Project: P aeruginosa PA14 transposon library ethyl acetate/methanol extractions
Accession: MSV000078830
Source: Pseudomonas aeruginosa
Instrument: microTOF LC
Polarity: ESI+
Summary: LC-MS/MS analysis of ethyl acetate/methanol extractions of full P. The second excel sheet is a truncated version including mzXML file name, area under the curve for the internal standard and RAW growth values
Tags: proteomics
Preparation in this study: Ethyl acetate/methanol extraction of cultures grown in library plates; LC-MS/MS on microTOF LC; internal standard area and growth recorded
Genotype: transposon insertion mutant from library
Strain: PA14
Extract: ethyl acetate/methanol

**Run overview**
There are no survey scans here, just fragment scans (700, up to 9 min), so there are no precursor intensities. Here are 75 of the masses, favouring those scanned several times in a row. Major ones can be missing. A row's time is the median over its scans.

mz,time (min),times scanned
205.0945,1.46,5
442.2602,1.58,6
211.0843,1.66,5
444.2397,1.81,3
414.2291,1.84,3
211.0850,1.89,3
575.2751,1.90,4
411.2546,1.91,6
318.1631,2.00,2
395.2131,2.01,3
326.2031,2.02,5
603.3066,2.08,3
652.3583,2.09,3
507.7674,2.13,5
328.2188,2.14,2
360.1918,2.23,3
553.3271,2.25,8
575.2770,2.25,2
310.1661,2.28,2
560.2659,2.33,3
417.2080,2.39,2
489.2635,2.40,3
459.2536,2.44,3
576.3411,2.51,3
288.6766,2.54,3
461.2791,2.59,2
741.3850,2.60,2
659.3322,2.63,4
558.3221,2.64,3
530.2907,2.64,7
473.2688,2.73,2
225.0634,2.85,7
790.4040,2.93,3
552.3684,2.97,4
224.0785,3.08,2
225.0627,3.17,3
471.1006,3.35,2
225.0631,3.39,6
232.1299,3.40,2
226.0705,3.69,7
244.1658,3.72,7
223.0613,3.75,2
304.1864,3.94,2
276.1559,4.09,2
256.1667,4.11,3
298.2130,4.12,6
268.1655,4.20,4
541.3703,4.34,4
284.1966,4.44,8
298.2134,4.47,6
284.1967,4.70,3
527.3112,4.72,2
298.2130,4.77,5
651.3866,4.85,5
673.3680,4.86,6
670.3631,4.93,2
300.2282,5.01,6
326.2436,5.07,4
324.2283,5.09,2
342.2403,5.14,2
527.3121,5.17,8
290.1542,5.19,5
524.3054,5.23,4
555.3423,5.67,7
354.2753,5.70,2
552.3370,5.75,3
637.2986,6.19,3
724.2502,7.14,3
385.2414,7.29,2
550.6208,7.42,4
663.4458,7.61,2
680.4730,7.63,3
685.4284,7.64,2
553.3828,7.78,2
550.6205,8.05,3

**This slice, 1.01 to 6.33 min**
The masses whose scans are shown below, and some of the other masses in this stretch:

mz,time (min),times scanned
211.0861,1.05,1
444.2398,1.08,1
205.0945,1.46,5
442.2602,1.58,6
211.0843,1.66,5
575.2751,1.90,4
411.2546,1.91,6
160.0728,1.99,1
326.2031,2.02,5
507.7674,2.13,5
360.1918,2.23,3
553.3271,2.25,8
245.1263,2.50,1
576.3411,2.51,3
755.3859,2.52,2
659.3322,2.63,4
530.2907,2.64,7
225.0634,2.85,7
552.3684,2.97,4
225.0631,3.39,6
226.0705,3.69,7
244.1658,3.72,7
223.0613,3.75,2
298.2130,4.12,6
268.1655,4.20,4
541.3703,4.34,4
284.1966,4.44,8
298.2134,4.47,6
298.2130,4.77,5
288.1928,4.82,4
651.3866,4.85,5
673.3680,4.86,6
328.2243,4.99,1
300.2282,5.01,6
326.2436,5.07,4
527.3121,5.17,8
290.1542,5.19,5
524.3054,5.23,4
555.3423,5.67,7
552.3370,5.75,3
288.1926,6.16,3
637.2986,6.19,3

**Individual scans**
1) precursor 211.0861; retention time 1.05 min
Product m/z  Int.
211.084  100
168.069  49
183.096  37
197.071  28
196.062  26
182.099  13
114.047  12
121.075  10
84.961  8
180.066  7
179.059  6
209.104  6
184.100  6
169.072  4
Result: [M+H]+ of C13H10N2O, probably Pyocyanin, C[n+]1c2ccccc2nc2c([O-])cccc21. Estimated probability 0.86. Likely class: Diazanaphthalenes.
Chance of each structure for C13H10N2O [M+H]+: Pyocyanin, C[n+]1c2ccccc2nc2c([O-])cccc21: 0.86; other: 0.14
Peak formulas, by exact mass: 179.059 = C12H7N2+ (loss of CH4O); 197.071 = C12H9N2O+ (loss of CH2); 211.084 = C13H11N2O+ precursor

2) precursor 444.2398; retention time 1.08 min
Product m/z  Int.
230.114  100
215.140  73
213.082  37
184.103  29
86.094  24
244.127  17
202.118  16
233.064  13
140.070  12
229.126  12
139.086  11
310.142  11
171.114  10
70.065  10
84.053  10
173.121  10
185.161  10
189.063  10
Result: Tentative composition C25H34NO6+. The call may need more than this one scan. Much of the strong signal is not assigned to this ion.

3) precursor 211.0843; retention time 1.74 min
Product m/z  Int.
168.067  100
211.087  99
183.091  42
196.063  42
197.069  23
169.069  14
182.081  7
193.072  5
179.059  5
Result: [M+H]+ of C13H10N2O, probably Pyocyanin, C[n+]1c2ccccc2nc2c([O-])cccc21. Estimated probability 0.90.
Chance of each structure for C13H10N2O [M+H]+: Pyocyanin, C[n+]1c2ccccc2nc2c([O-])cccc21: 0.90; other: 0.10
Peak formulas, by exact mass: 179.059 = C12H7N2+ (loss of CH4O); 183.091 = C12H11N2+ (loss of CO); 197.069 = C12H9N2O+ (loss of CH2); 211.087 = C13H11N2O+ precursor

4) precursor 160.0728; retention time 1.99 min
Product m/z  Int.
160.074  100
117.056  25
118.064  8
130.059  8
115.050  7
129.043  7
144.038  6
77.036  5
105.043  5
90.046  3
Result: Tentative composition C8H11NNaO+. This scan alone may not settle the call.

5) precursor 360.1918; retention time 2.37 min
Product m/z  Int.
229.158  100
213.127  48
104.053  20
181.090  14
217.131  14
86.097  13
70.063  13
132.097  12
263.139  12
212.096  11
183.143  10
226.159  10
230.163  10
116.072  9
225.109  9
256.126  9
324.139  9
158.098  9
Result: Tentative composition C19H26N3O4+. Estimated probability 0.58.
Chance of each structure for C19H25N3O4 [M+H]+: Phe-Pro-Pro, NC(Cc1ccccc1)C(=O)N1CCCC1C(=O)N1CCCC1C(=O)O: 0.39; Pro-Phe-Pro, O=C(NC(Cc1ccccc1)C(=O)N1CCCC1C(=O)O)C1CCCN1: 0.04; other: 0.57
Peak formulas, by exact mass: 86.097 = C5H12N+; 116.072 = C5H10NO2+; 158.098 = C11H12N+; 213.127 = C15H17O+ (loss of C4H9N3O3); 226.159 = C16H20N+ (loss of C3H6N2O4); 229.158 = C16H21O+ (loss of C3H5N3O3); 256.126 = C11H18N3O4+ (loss of C8H8); 263.139 = C14H19N2O3+ (loss of C5H7NO)

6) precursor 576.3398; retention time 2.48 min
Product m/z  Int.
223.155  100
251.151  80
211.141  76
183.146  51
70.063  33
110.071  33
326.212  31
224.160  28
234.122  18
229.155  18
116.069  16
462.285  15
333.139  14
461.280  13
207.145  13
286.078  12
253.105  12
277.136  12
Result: Tentative composition C29H46N5O7+. Another ion of the same compound would help confirm this. Estimated probability 0.69.
Peak formulas, by exact mass: 110.071 = C5H8N3+; 207.145 = C7H19N4O3+; 211.141 = C6H19N4O4+; 229.155 = C11H21N2O3+; 286.078 = C9H12N5O6+; 326.212 = C21H28NO2+; 333.139 = C12H21N4O7+; 461.280 = C24H37N4O5+ (loss of C5H9NO2)

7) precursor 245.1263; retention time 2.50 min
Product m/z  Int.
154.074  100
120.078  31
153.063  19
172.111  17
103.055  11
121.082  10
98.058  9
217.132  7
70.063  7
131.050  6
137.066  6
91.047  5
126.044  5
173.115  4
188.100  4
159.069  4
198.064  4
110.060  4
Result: [M+H]+ of C14H16N2O2; probably cyclo(L-Phe-D-Pro), O=C1NC(Cc2ccccc2)C(=O)N2CCCC12 or a near isomer. Estimated probability 0.81.
Peak formulas, by exact mass: 103.055 = C8H7+ (loss of C6H10N2O2); 131.050 = C9H7O+ (loss of C5H10N2O); 172.111 = C12H14N+ (loss of C2H3NO2); 217.132 = C13H17N2O+ (loss of CO)

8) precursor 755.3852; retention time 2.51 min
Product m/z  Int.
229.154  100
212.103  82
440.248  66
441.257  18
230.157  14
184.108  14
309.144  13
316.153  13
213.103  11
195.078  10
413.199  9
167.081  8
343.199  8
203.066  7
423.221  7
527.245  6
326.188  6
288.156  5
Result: Likely formula C33H54N8O12 ([M+H]+, ion C33H55N8O12+). Estimated probability 0.87.
Peak formulas, by exact mass: 184.108 = C8H14N3O2+; 212.103 = C9H14N3O3+; 213.103 = C13H13N2O+

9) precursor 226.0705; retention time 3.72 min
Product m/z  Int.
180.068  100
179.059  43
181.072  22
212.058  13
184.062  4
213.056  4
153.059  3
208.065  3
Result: [M+H]+ of C13H8N2O2, probably phenazine-1-carboxylic acid, O=C(O)c1cccc2nc3ccccc3nc12. The selected precursor is its M+1 isotope peak. Estimated probability 0.78.

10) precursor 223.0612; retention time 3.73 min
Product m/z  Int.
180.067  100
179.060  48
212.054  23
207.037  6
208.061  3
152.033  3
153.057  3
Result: Likely calcium adduct ion: CaC10H15O3+. Estimated probability 0.88.

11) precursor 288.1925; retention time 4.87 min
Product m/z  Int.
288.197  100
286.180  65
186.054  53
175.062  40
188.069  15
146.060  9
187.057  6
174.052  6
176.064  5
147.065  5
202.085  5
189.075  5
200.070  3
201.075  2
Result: Tentative composition C18H26NO2+.

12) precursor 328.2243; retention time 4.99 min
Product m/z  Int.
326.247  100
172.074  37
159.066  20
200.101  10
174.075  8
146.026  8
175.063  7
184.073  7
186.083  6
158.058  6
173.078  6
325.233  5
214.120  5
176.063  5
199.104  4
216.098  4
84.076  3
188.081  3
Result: Likely formula C21H29NO2 ([M+H]+, ion C21H30NO2+).

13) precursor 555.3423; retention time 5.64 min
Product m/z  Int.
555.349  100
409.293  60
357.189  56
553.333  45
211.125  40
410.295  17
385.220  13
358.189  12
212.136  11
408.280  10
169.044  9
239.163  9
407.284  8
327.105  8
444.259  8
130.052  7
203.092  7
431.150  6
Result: Likely formula C28H50O9 ([M+Na]+, ion C28H50NaO9+). The selected precursor is its M+2 isotope peak. Estimated probability 0.84.

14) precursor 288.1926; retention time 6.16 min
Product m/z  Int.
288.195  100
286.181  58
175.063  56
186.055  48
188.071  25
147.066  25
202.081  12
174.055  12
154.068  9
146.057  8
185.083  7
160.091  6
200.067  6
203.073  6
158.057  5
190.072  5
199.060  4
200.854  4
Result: Ion formula C18H26NO2+; adduct and structure open.

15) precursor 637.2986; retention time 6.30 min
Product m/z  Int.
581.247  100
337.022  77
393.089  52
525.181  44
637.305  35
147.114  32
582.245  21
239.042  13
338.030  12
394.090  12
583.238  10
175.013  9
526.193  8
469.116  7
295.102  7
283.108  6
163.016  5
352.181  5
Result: Tentative composition C33H51O8P2+. Estimated probability 0.58.
Chance of each structure for C33H50O8P2 [M+H]+: CC(C)(C)c1ccc(OP2(=O)OCC3(CO2)COP(=O)(Oc2ccc(C(C)(C)C)cc2C(C)(C)C)OC3)c(C(C)(C)C)c1: 0.47; other: 0.53
Peak formulas, by exact mass: 239.042 = C4H17O7P2+; 283.108 = C14H20O4P+; 393.089 = C15H23O8P2+; 469.116 = C21H27O8P2+ (loss of C12H24); 525.181 = C25H35O8P2+ (loss of C8H16); 581.247 = C29H43O8P2+ (loss of C4H8); 637.305 = C33H51O8P2+ precursor

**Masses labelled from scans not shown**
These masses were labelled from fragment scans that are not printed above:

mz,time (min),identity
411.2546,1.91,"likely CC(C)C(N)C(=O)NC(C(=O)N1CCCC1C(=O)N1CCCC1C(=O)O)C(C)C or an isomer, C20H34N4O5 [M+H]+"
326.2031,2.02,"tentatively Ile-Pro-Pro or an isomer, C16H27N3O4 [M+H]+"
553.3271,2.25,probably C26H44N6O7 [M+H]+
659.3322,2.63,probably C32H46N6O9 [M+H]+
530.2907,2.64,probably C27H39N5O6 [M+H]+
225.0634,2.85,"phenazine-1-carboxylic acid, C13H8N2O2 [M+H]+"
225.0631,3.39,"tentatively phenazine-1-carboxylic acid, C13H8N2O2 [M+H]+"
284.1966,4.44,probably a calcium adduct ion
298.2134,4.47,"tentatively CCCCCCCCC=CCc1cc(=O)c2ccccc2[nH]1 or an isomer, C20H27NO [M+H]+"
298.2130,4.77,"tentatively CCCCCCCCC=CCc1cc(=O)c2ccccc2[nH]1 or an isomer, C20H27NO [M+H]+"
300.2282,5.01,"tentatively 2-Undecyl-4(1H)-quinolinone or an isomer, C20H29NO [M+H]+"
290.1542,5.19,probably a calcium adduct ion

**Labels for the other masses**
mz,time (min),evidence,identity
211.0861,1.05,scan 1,"likely Pyocyanin, C13H10N2O [M+H]+"
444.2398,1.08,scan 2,tentatively C25H34NO6+ (the spectrum may be mixed)
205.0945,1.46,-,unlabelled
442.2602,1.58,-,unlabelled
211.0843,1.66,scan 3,"likely Pyocyanin, C13H10N2O [M+H]+"
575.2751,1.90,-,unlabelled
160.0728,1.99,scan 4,tentatively C8H11NNaO+
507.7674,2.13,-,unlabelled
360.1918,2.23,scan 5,tentatively C19H26N3O4+
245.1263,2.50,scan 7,"likely cyclo(L-Phe-D-Pro) or an isomer, C14H16N2O2 [M+H]+"
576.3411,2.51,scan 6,tentatively C29H46N5O7+
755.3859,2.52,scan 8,probably C33H54N8O12 [M+H]+
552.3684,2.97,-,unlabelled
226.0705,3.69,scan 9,perhaps an isotope peak of C13H9N2O2+
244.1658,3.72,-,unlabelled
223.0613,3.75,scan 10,probably a calcium adduct ion
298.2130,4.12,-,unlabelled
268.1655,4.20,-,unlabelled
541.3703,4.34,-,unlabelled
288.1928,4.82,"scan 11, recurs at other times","tentatively C18H26NO2+ (perhaps background, or a peak's tail)"
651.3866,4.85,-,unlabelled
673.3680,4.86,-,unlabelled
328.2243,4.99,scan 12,probably C21H29NO2 [M+H]+
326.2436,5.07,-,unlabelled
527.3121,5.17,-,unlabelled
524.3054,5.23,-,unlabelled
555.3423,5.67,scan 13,perhaps an isotope peak of C28H50NaO9+
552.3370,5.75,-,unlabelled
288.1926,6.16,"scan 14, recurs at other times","probably C18H26NO2+ (perhaps background, or a peak's tail)"
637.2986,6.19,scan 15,tentatively C33H51O8P2+